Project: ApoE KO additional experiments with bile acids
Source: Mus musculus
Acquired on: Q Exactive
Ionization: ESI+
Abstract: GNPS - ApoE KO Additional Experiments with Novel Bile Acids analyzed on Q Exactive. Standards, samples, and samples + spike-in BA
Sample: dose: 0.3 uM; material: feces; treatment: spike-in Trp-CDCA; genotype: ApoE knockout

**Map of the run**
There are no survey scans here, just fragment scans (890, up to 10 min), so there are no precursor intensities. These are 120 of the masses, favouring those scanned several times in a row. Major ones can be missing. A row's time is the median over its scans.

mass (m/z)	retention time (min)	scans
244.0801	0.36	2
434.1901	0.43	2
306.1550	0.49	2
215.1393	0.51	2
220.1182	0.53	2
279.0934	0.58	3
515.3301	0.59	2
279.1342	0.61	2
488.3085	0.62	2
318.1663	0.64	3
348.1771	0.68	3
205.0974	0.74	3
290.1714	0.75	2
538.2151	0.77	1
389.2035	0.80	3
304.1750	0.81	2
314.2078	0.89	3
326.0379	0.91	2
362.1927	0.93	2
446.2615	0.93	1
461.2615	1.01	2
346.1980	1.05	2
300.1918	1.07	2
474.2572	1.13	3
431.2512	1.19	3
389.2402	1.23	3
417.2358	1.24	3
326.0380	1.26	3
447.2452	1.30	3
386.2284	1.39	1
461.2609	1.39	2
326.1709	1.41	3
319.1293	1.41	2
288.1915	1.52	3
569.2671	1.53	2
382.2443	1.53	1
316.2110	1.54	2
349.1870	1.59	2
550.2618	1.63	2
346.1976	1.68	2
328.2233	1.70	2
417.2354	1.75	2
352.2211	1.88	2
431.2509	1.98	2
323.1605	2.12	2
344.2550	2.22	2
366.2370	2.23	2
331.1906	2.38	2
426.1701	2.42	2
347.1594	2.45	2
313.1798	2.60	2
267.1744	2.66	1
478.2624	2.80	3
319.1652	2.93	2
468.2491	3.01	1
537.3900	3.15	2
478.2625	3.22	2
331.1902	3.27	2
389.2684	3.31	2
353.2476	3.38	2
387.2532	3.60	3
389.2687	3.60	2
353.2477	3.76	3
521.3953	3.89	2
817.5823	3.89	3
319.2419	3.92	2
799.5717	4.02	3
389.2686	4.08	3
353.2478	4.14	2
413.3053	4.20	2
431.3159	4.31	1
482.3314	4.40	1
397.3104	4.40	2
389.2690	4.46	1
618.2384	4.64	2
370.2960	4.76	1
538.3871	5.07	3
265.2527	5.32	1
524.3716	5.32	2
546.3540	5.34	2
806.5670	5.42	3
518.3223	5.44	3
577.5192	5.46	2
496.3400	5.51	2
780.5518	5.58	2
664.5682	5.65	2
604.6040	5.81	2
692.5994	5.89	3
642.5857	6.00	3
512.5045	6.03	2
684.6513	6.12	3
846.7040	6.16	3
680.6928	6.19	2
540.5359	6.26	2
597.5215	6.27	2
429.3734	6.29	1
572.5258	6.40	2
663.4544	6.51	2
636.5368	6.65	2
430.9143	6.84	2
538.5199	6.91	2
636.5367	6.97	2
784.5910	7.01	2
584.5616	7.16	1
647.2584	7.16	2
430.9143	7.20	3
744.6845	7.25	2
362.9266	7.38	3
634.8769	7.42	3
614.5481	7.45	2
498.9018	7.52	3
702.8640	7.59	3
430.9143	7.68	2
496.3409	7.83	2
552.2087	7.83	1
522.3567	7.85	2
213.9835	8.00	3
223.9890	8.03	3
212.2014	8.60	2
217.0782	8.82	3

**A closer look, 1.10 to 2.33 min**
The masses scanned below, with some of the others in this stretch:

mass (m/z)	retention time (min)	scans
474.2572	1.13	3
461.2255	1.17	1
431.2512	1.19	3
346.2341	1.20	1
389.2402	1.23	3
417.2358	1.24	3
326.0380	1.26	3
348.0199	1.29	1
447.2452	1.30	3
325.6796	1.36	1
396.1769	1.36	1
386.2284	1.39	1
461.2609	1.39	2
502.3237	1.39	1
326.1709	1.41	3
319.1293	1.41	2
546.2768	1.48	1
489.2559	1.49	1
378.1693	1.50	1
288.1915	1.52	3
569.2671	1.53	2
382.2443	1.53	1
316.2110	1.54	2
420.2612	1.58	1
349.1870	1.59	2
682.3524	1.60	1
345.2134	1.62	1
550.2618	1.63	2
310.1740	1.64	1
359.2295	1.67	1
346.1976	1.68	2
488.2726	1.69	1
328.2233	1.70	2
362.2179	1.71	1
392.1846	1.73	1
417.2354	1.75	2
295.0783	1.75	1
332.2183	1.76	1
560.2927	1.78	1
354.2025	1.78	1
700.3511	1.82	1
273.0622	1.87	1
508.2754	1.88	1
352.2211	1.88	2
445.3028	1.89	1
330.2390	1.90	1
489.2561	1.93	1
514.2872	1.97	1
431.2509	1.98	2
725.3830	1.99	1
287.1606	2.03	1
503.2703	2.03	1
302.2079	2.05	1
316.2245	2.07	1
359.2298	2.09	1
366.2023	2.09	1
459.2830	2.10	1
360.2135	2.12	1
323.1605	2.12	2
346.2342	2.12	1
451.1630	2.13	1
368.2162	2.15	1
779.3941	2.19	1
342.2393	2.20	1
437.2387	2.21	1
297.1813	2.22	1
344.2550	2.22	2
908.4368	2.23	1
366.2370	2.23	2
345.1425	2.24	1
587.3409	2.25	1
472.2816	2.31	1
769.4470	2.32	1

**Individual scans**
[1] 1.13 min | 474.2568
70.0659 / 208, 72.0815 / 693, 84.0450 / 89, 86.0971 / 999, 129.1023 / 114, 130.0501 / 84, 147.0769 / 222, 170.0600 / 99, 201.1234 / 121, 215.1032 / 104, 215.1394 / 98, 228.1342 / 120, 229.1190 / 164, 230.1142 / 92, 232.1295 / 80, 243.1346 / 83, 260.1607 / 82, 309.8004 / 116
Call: Best ion formula, uncertain: C20H36N5O8+. This spectrum alone may not be enough to confirm it.

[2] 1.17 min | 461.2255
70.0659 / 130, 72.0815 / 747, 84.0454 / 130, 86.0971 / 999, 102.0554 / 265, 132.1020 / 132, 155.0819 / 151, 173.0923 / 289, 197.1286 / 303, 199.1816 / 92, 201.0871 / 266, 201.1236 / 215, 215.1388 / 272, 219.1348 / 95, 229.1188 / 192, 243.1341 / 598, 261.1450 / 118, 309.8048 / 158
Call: C19H33N4O9+; most likely C19H32N4O9 as [M+H]+. No structure assigned. A better scan would help confirm this.

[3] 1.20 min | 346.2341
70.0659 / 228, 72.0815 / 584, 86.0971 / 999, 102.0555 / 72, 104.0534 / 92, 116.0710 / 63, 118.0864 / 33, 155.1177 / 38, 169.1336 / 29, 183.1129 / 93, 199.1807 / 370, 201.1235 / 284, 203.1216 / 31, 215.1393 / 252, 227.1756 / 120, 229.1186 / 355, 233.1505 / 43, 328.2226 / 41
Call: Fragment formulas: 199.1807 C11H23N2O+, 86.0971 C5H12N+, 72.0815 C4H10N+. [M+H]+ of C16H31N3O5; a weak lead is Leu-Thr-Ile, CCC(C)C(NC(=O)C(NC(=O)C(N)CC(C)C)C(C)O)C(=O)O or something close to it. Class: Polypeptides.

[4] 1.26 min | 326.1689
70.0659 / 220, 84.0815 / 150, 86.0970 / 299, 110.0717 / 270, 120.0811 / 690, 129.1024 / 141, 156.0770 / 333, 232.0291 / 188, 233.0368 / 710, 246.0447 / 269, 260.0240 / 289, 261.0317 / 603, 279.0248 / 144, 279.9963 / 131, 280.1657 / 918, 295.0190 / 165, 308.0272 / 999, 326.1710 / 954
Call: Best ion formula, uncertain: C13H25N3NaO5+. This spectrum alone may not be enough to confirm it.

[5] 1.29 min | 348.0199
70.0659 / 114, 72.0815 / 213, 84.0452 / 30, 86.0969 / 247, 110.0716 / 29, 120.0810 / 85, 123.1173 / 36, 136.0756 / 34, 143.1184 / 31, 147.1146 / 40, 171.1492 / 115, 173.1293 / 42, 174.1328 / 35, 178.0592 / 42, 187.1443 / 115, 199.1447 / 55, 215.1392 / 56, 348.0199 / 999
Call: Ion formula C11H11N5NaO3S2+; adduct and structure open. Another ion of the same compound would help confirm this.

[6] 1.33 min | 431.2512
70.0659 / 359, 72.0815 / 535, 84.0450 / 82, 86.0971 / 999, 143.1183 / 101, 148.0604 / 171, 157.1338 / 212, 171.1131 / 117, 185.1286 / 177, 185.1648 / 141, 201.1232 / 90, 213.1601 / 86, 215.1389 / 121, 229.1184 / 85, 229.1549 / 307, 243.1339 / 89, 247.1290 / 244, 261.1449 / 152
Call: [M+H]+ of C19H34N4O7; a weak lead is CCC(C)C(N)C(=O)NC(C)C(=O)NC(C(=O)NC(CCC(=O)O)C(=O)O)C(C)C or something close to it.

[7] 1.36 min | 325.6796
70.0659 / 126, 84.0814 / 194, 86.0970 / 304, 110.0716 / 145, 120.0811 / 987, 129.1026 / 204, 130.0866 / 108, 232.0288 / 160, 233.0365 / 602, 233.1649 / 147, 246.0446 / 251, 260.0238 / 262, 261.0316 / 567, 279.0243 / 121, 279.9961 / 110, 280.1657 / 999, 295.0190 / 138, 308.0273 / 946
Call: Small ions: 120.0811 C8H10N+, 110.0716 C5H8N3+, 86.0970 C5H12N+, 84.0814 C5H10N+, 70.0659 C4H8N+.

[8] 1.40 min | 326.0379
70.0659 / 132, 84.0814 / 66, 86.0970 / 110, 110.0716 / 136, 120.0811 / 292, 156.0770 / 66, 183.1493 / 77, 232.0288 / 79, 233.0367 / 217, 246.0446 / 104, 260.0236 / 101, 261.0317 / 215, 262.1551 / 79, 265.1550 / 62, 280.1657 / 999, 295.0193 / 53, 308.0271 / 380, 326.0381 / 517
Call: Losses from the precursor: H2O to 308.0271. Assigned product ions: 308.0271 C11H10N5O2S2+, 260.0236 C10H6N5O2S+, 246.0446 C10H8N5OS+, 120.0811 C8H10N+, 110.0716 C5H8N3+, 70.0659 C4H8N+. Best ion formula, uncertain: C11H12N5O3S2+.

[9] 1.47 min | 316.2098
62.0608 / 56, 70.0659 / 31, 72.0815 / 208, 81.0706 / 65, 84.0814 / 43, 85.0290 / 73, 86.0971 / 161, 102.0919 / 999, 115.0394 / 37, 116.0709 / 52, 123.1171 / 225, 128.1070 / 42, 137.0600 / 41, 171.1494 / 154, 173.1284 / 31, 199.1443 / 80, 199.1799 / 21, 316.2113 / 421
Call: Small ions: 171.1494 C9H19N2O+, 123.1171 C9H15+, 102.0919 C5H12NO+, 86.0971 C5H12N+, 72.0815 C4H10N+.

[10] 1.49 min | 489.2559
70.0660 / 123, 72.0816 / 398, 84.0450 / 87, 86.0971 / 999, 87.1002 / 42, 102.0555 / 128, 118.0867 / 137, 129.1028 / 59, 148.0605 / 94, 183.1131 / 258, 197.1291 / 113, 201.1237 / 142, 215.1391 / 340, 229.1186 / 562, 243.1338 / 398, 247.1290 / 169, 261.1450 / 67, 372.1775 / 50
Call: Peaks explained: 229.1186 C10H17N2O4+, 86.0971 C5H12N+. C21H37N4O9+; most likely C21H36N4O9 as [M+H]+. No structure assigned. Class: Polypeptides.

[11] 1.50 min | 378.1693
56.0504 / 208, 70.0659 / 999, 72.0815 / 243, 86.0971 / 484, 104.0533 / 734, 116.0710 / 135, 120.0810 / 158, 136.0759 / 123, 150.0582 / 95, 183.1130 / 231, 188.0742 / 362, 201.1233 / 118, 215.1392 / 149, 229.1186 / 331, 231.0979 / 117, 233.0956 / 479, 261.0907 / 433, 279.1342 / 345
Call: C15H28N3O6S+; most likely C15H27N3O6S as [M+H]+. No structure assigned. A better scan would help confirm this.
Candidates for C15H27N3O6S [M+H]+, with the chance of each: 9% Met-Glu-Val, CSCCC(N)C(=O)NC(CCC(=O)O)C(=O)NC(C(=O)O)C(C)C; 3% Glu-Met-Val, CSCCC(NC(=O)C(N)CCC(=O)O)C(=O)NC(C(=O)O)C(C)C; 88% something else

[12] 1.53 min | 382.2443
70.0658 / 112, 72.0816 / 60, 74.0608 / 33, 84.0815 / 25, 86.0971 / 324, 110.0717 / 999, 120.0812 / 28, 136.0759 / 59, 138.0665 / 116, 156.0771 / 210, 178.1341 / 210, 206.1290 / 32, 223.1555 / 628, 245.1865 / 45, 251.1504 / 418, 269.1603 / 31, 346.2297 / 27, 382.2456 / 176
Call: Fragments: 251.1504 C12H19N4O2+, 223.1555 C11H19N4O+, 110.0717 C5H8N3+, 86.0971 C5H12N+. [M+H]+ of C18H31N5O4; a weak lead is CCC(C)C(NC(=O)C(Cc1cnc[nH]1)NC(=O)C(N)CC(C)C)C(=O)O or something close to it. Class: Polypeptides.

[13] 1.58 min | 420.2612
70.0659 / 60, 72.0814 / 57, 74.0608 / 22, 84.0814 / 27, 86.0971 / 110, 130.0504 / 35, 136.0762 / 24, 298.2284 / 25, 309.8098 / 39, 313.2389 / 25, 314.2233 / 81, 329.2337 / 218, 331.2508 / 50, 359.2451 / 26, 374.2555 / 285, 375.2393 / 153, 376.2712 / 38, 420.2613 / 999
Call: Losses from the precursor: CO2 to 376.2712, CH3NO to 375.2393, CH2O2 to 374.2555. Small ions: 130.0504 C5H8NO3+, 86.0971 C5H12N+, 84.0814 C5H10N+, 72.0814 C4H10N+, 70.0659 C4H8N+. Tentative formulas, best first: C20H38NO8+ 0.21.

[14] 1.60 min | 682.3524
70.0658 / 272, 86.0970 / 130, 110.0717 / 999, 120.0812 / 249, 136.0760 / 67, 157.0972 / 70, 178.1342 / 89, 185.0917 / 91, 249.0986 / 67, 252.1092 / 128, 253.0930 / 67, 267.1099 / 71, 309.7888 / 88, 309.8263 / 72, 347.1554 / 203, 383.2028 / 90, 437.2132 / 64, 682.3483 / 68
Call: C29H48N9O10+; most likely C29H47N9O10 as [M+H]+. No structure assigned. A better scan would help confirm this.

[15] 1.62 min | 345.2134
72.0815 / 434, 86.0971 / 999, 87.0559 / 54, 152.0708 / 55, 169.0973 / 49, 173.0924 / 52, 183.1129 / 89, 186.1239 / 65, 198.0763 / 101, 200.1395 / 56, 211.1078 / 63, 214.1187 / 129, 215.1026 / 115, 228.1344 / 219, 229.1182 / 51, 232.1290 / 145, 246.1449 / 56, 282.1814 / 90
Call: [M+H]+ of C15H28N4O5; a weak lead is Ile-Asn-Val, CCC(C)C(N)C(=O)NC(CC(N)=O)C(=O)NC(C(=O)O)C(C)C or something close to it. Class: Polypeptides.
Candidates for C15H28N4O5 [M+H]+, with the chance of each: 38% Ile-Asn-Val, CCC(C)C(N)C(=O)NC(CC(N)=O)C(=O)NC(C(=O)O)C(C)C; 7% Leu-Asn-Val, CC(C)CC(N)C(=O)NC(CC(N)=O)C(=O)NC(C(=O)O)C(C)C; 55% something else

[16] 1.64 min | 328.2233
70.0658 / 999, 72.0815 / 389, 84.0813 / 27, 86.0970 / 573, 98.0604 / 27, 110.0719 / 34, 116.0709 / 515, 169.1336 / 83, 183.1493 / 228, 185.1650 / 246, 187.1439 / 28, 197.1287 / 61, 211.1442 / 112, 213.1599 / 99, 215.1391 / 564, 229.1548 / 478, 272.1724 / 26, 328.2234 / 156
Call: Assigned product ions: 215.1391 C10H19N2O3+, 86.0970 C5H12N+, 70.0658 C4H8N+. C16H30N3O4+; most likely C16H29N3O4 as [M+H]+. No structure assigned. Class: Carboxylic acids and derivatives.
Candidates for C16H29N3O4 [M+H]+, with the chance of each: 14% Ile-Val-Pro, CCC(C)C(N)C(=O)NC(C(=O)N1CCCC1C(=O)O)C(C)C; 6% Leu-Val-Pro, CC(C)CC(N)C(=O)NC(C(=O)N1CCCC1C(=O)O)C(C)C; 6% Val-Ile-Pro, CCC(C)C(NC(=O)C(N)C(C)C)C(=O)N1CCCC1C(=O)O; 74% something else

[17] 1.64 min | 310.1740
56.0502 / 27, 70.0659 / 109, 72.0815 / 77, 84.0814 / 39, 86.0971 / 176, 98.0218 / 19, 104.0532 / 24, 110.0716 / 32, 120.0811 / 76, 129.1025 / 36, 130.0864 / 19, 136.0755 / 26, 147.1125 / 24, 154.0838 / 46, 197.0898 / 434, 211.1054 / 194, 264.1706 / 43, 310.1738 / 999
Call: C13H25N3NaO4+; most likely C13H25N3O4 as [M+Na]+. No structure assigned.
Candidates for C13H25N3O4 [M+Na]+, with the chance of each: 13% Ile-Gly-Val, CCC(C)C(N)C(=O)NCC(=O)NC(C(=O)O)C(C)C; 87% something else

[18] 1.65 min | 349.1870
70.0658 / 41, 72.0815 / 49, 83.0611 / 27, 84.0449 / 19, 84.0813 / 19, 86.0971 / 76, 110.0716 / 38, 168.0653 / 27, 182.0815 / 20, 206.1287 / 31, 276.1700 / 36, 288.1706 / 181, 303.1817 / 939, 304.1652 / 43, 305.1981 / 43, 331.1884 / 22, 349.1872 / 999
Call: Losses from the precursor: CH2O2 to 303.1817. Tentative formulas, best first: C17H25N4O4+ 0.71. If right, neutral C17H24N4O4, [M+H]+. Assuming C17H25N4O4+: assigned product ions: 303.1817 C16H23N4O2+, 288.1706 C16H22N3O2+, 86.0971 C5H12N+.

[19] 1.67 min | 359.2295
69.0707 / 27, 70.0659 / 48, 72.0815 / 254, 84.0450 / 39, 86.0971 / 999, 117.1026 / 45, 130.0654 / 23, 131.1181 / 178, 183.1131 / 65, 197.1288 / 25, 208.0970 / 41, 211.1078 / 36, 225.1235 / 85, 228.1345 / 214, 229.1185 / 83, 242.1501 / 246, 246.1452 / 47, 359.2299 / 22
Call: Peaks explained: 242.1501 C11H20N3O3+, 86.0971 C5H12N+, 72.0815 C4H10N+. [M+H]+ of C16H30N4O5; a weak lead is Leu-Gln-Val, CC(C)CC(N)C(=O)NC(CCC(N)=O)C(=O)NC(C(=O)O)C(C)C or something close to it.
Candidates for C16H30N4O5 [M+H]+, with the chance of each: 7% Leu-Gln-Val, CC(C)CC(N)C(=O)NC(CCC(N)=O)C(=O)NC(C(=O)O)C(C)C; 5% Val-Gln-Ile, CCC(C)C(NC(=O)C(CCC(N)=O)NC(=O)C(N)C(C)C)C(=O)O; 4% Val-Gln-Leu, CC(C)CC(NC(=O)C(CCC(N)=O)NC(=O)C(N)C(C)C)C(=O)O; 84% something else

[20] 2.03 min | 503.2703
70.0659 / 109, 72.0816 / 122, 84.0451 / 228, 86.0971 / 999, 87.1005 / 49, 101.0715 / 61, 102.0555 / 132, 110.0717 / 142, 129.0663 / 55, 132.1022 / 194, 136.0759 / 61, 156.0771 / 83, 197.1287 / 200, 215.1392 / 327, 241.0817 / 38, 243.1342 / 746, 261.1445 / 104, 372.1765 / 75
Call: Peaks explained: 243.1342 C11H19N2O4+, 215.1392 C10H19N2O3+, 86.0971 C5H12N+. [M+H]+ of C22H38N4O9; a weak lead is CC(C)CC(N)C(=O)NC(CCC(=O)O)C(=O)NC(CCC(=O)O)C(=O)NC(CC(C)C)C(=O)O or something close to it. Class: Polypeptides.
Candidates for C22H38N4O9 [M+H]+, with the chance of each: 34% CC(C)CC(N)C(=O)NC(CCC(=O)O)C(=O)NC(CCC(=O)O)C(=O)NC(CC(C)C)C(=O)O; 66% something else

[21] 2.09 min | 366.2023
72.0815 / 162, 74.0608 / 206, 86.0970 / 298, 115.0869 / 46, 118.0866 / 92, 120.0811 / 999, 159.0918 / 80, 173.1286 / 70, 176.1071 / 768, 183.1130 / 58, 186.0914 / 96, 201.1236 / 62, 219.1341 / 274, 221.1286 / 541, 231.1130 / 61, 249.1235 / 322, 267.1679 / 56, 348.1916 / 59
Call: Fragments: 249.1235 C13H17N2O3+, 221.1286 C12H17N2O2+, 219.1341 C9H19N2O4+, 176.1071 C11H14NO+, 120.0811 C8H10N+, 86.0970 C5H12N+. [M+H]+ of C18H27N3O5; a weak lead is Phe-Thr-Val, CC(C)C(NC(=O)C(NC(=O)C(N)Cc1ccccc1)C(C)O)C(=O)O or something close to it. Class: Carboxylic acids and derivatives.

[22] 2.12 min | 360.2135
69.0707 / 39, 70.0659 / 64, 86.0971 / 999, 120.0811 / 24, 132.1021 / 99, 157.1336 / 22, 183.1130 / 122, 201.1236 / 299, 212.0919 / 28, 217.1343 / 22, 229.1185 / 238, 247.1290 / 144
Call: Fragments: 229.1185 C10H17N2O4+, 201.1236 C9H17N2O3+, 86.0971 C5H12N+. C16H30N3O6+; most likely C16H29N3O6 as [M+H]+. No structure assigned.
Candidates for C16H29N3O6 [M+H]+, with the chance of each: 13% Ile-Asp-Ile, CCC(C)C(N)C(=O)NC(CC(=O)O)C(=O)NC(C(=O)O)C(C)CC; 8% Leu-Asp-Ile, CCC(C)C(NC(=O)C(CC(=O)O)NC(=O)C(N)CC(C)C)C(=O)O; 6% Ile-Asp-Leu, CCC(C)C(N)C(=O)NC(CC(=O)O)C(=O)NC(CC(C)C)C(=O)O; 6% Leu-Asp-Leu, CC(C)CC(N)C(=O)NC(CC(=O)O)C(=O)NC(CC(C)C)C(=O)O; 67% something else

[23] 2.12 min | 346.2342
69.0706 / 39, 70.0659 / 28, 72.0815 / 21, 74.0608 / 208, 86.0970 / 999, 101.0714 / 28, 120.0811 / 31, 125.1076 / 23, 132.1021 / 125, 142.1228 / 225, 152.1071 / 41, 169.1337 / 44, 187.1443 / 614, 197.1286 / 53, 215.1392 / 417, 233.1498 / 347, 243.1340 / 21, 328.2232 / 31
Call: Fragment formulas: 215.1392 C10H19N2O3+, 187.1443 C9H19N2O2+, 86.0970 C5H12N+. C16H32N3O5+; most likely C16H31N3O5 as [M+H]+. No structure assigned. Class: Polypeptides.
Candidates for C16H31N3O5 [M+H]+, with the chance of each: 13% Thr-Ile-Ile, CCC(C)C(NC(=O)C(NC(=O)C(N)C(C)O)C(C)CC)C(=O)O; 7% Thr-Ile-Leu, CCC(C)C(NC(=O)C(N)C(C)O)C(=O)NC(CC(C)C)C(=O)O; 5% Thr-Leu-Ile, CCC(C)C(NC(=O)C(CC(C)C)NC(=O)C(N)C(C)O)C(=O)O; 75% something else

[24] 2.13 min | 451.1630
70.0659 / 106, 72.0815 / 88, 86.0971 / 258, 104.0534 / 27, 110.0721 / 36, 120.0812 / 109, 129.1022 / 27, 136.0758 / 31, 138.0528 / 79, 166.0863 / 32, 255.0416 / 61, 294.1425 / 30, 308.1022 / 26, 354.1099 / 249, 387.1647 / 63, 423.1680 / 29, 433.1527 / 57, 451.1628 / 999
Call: Losses from the precursor: H2O to 433.1527, CO to 423.1680. Small ions: 136.0758 C8H10NO+, 120.0812 C8H10N+, 86.0971 C5H12N+, 72.0815 C4H10N+, 70.0659 C4H8N+. Tentative formulas, best first: C18H28N4NaO6S+ 0.15.

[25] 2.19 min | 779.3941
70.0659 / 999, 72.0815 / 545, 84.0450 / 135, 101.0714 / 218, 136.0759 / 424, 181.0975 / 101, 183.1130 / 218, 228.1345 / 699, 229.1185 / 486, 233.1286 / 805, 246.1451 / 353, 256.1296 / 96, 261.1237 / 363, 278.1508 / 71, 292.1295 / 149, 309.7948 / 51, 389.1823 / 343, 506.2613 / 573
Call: Small ions: 136.0759 C8H10NO+, 101.0714 C4H9N2O+, 84.0450 C4H6NO+, 72.0815 C4H10N+, 70.0659 C4H8N+.

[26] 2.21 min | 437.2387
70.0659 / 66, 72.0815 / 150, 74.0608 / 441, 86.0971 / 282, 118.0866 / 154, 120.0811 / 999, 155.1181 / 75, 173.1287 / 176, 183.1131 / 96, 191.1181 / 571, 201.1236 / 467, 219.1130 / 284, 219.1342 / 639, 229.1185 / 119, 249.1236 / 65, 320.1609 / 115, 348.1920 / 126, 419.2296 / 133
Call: Losses from the precursor: H2O to 419.2296. Small ions: 173.1287 C8H17N2O2+, 120.0811 C8H10N+, 118.0866 C5H12NO2+, 86.0971 C5H12N+, 74.0608 C3H8NO+. Tentative formulas, best first: C21H33N4O6+ 0.15.

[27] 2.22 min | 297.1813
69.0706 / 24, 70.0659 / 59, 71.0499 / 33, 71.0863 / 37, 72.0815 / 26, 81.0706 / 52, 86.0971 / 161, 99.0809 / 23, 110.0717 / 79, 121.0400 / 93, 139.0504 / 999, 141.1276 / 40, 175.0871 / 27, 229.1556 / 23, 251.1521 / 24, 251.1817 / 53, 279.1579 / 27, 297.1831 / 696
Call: Best ion formula, uncertain: C15H25N2O4+. This spectrum alone may not be enough to confirm it.

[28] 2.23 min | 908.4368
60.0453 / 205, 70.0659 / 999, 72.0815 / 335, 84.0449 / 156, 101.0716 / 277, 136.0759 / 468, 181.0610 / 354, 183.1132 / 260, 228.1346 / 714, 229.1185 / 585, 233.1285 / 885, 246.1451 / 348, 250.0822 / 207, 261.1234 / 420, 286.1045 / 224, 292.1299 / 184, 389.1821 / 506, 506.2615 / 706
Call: Peaks explained: 233.1285 C13H17N2O2+, 228.1346 C10H18N3O3+, 70.0659 C4H8N+. Best ion formula, uncertain: C40H62N9O15+.

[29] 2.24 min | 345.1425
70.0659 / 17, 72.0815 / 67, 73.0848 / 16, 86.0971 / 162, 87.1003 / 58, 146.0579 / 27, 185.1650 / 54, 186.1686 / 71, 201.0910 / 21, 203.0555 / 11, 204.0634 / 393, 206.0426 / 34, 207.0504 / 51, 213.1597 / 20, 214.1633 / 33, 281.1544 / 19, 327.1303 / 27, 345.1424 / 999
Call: Small ions: 86.0971 C5H12N+, 72.0815 C4H10N+. Tentative formulas, best first: C16H22N2NaO5+ 0.36.

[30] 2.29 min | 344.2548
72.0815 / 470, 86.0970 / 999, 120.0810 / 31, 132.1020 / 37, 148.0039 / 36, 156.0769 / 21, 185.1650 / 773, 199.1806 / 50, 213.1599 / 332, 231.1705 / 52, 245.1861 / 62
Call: Peaks explained: 213.1599 C11H21N2O2+, 185.1650 C10H21N2O+, 86.0970 C5H12N+, 72.0815 C4H10N+. C17H34N3O4+; most likely C17H33N3O4 as [M+H]+. No structure assigned. Class: Polypeptides.
Candidates for C17H33N3O4 [M+H]+, with the chance of each: 6% Val-Ile-Ile, CCC(C)C(NC(=O)C(NC(=O)C(N)C(C)C)C(C)CC)C(=O)O; 4% Val-Ile-Leu, CCC(C)C(NC(=O)C(N)C(C)C)C(=O)NC(CC(C)C)C(=O)O; 3% Val-Leu-Ile, CCC(C)C(NC(=O)C(CC(C)C)NC(=O)C(N)C(C)C)C(=O)O; 87% something else

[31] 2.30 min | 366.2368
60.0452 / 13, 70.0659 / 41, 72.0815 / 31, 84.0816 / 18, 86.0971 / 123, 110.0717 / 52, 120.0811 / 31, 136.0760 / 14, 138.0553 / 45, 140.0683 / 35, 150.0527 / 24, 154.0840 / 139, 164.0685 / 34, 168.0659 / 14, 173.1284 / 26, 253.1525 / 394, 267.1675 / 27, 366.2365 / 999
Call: Comes out with scan 30, and the two masses fit one molecule, C17H33N3O4, as [M+H]+ there and [M+Na]+ here. That would make the ion C17H33N3NaO4+.

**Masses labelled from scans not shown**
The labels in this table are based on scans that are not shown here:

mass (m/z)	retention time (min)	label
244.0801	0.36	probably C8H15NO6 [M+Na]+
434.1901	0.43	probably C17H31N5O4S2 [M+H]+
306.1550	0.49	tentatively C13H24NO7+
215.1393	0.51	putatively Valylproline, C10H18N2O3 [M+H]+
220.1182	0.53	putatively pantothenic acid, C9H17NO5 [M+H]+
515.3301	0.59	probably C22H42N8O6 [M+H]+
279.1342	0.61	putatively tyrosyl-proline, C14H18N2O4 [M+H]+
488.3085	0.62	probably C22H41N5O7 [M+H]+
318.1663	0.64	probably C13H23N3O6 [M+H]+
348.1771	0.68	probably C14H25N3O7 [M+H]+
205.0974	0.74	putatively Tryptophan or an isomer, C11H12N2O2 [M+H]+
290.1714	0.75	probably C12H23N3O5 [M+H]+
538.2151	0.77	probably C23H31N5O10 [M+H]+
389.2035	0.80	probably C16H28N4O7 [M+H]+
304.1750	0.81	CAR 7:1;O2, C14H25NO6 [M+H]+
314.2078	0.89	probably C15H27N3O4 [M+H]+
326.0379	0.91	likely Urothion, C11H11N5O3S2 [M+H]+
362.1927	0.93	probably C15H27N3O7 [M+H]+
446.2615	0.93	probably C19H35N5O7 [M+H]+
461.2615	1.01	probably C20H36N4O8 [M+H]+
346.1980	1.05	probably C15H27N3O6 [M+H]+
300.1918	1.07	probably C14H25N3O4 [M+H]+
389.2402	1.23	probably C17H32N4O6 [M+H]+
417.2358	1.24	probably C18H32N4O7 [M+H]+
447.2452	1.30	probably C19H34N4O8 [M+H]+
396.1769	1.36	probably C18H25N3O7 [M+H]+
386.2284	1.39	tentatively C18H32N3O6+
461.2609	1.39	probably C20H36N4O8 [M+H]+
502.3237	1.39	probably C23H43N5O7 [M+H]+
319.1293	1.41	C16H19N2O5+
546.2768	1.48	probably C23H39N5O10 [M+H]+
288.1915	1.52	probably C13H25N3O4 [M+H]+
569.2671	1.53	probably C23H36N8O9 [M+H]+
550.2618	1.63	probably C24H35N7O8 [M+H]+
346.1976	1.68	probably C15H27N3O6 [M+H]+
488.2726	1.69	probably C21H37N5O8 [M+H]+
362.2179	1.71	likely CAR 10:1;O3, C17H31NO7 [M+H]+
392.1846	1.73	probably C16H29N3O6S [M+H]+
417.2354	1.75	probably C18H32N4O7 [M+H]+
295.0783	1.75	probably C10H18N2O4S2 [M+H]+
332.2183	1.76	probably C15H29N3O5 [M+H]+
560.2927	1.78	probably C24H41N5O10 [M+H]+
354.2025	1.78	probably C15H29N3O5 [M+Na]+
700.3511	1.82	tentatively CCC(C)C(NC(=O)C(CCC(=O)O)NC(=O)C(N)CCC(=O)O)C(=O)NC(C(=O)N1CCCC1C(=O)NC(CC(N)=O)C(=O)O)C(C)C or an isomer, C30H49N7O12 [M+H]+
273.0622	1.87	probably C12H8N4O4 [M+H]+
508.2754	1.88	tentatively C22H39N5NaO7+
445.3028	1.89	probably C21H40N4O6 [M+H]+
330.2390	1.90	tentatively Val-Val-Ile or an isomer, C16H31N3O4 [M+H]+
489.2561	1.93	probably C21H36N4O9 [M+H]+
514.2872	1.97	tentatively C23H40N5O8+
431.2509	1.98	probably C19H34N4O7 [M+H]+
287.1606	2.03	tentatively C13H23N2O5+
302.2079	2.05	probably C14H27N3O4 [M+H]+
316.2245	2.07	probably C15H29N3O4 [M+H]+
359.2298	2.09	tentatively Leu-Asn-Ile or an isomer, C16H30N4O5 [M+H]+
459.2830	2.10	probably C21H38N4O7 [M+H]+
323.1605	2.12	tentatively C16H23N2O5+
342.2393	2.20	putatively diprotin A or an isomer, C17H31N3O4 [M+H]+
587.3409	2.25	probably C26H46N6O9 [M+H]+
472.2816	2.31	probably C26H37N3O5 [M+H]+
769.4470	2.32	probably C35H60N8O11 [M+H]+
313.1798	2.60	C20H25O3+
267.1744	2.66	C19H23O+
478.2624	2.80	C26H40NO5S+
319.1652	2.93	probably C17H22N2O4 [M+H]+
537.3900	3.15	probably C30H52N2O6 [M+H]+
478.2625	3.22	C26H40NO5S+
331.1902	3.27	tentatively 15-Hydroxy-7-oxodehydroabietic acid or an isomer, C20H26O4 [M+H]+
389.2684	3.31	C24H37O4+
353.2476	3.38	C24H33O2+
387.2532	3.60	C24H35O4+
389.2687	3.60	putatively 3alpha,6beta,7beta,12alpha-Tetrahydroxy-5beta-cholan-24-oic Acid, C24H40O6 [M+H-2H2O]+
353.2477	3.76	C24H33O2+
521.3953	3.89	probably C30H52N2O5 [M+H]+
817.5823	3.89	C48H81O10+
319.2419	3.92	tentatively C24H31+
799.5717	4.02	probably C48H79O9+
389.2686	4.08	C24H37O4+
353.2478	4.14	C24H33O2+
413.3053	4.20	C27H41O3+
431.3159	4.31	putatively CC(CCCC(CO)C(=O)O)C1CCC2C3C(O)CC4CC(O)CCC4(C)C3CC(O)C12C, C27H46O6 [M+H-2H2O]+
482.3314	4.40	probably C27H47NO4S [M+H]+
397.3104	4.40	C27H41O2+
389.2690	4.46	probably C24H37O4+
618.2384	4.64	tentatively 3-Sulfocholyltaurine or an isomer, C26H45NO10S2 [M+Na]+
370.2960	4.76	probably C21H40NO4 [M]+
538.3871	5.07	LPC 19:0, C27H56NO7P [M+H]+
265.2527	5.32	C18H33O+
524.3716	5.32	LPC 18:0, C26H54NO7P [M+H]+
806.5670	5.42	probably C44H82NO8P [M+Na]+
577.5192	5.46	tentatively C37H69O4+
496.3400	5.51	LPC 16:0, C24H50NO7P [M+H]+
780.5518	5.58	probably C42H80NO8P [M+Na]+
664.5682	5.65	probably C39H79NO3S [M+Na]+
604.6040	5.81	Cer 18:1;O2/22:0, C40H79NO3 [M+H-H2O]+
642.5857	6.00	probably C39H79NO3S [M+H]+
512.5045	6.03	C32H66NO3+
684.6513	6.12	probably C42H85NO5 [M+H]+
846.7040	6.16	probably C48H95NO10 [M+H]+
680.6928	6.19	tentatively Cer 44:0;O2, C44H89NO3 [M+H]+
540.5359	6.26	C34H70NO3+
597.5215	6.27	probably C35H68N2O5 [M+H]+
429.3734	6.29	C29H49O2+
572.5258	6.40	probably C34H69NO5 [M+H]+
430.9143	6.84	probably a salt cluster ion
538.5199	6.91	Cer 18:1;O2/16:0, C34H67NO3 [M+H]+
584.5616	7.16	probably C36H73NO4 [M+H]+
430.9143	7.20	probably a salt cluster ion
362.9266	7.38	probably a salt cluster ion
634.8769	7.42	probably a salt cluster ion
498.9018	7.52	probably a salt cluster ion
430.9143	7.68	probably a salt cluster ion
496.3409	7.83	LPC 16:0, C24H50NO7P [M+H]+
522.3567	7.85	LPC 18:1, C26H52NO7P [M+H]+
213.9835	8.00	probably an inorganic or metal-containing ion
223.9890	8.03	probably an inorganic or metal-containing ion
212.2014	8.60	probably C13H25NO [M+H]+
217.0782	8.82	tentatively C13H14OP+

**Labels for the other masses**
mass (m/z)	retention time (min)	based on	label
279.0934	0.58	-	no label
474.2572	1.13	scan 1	tentatively C20H36N5O8+
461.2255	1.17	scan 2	probably C19H32N4O9 [M+H]+
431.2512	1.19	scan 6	tentatively CCC(C)C(N)C(=O)NC(C)C(=O)NC(C(=O)NC(CCC(=O)O)C(=O)O)C(C)C or an isomer, C19H34N4O7 [M+H]+
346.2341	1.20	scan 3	tentatively Leu-Thr-Ile or an isomer, C16H31N3O5 [M+H]+
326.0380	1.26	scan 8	tentatively C11H12N5O3S2+
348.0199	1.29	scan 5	probably C11H11N5NaO3S2+
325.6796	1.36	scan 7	no label
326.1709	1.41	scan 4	tentatively C13H25N3NaO5+
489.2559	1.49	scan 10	probably C21H36N4O9 [M+H]+
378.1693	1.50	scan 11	probably C15H27N3O6S [M+H]+
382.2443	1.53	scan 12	tentatively CCC(C)C(NC(=O)C(Cc1cnc[nH]1)NC(=O)C(N)CC(C)C)C(=O)O or an isomer, C18H31N5O4 [M+H]+
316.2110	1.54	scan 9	no label
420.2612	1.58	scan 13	no label
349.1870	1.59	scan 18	no label
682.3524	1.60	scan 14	probably C29H47N9O10 [M+H]+
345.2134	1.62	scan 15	tentatively Ile-Asn-Val or an isomer, C15H28N4O5 [M+H]+
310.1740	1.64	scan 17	probably C13H25N3O4 [M+Na]+
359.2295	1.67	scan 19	tentatively Leu-Gln-Val or an isomer, C16H30N4O5 [M+H]+
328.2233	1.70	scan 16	probably C16H29N3O4 [M+H]+
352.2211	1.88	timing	probably [M+Na]+ of the molecule that gives 330.2390 (tentatively Val-Val-Ile or an isomer)
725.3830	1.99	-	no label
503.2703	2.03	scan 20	tentatively CC(C)CC(N)C(=O)NC(CCC(=O)O)C(=O)NC(CCC(=O)O)C(=O)NC(CC(C)C)C(=O)O or an isomer, C22H38N4O9 [M+H]+
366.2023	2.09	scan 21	tentatively Phe-Thr-Val or an isomer, C18H27N3O5 [M+H]+
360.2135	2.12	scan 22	probably C16H29N3O6 [M+H]+
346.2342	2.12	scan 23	probably C16H31N3O5 [M+H]+
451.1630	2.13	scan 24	no label
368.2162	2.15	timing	probably [M+Na]+ of the molecule that gives 346.2342 (C16H31N3O5)
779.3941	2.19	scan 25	no label
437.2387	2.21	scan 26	no label
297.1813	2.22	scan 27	tentatively C15H25N2O4+
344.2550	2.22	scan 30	probably C17H33N3O4 [M+H]+
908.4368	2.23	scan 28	tentatively C40H62N9O15+
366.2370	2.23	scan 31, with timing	probably [M+Na]+ of the molecule that gives 344.2550 (C17H33N3O4)
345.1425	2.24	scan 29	no label
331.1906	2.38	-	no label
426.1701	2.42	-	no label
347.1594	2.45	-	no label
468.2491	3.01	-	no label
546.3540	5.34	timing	probably [M+Na]+ of the molecule that gives 524.3716 (LPC 18:0)
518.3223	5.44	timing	probably [M+Na]+ of the molecule that gives 496.3400 (LPC 16:0)
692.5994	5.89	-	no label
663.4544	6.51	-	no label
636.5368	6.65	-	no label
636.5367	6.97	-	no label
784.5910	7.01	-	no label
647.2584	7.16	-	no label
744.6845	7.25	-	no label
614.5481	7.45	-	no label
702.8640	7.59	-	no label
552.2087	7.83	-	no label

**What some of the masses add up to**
- At 1.90 min, 2 masses probably come from one molecule, tentatively Val-Val-Ile or an isomer (C16H31N3O4): 330.2390 [M+H]+ and 352.2211 [M+Na]+.
- At 2.12 min, 2 masses probably come from one molecule, C16H31N3O5: 346.2342 [M+H]+ and 368.2162 [M+Na]+.
- At 2.22 min, 2 masses probably come from one molecule, C17H33N3O4: 344.2550 [M+H]+ and 366.2370 [M+Na]+.
- At 5.32 min, 2 masses probably come from one molecule, LPC 18:0 (C26H54NO7P): 524.3716 [M+H]+ and 546.3540 [M+Na]+.
- At 5.51 min, 2 masses probably come from one molecule, LPC 16:0 (C24H50NO7P): 496.3400 [M+H]+ and 518.3223 [M+Na]+.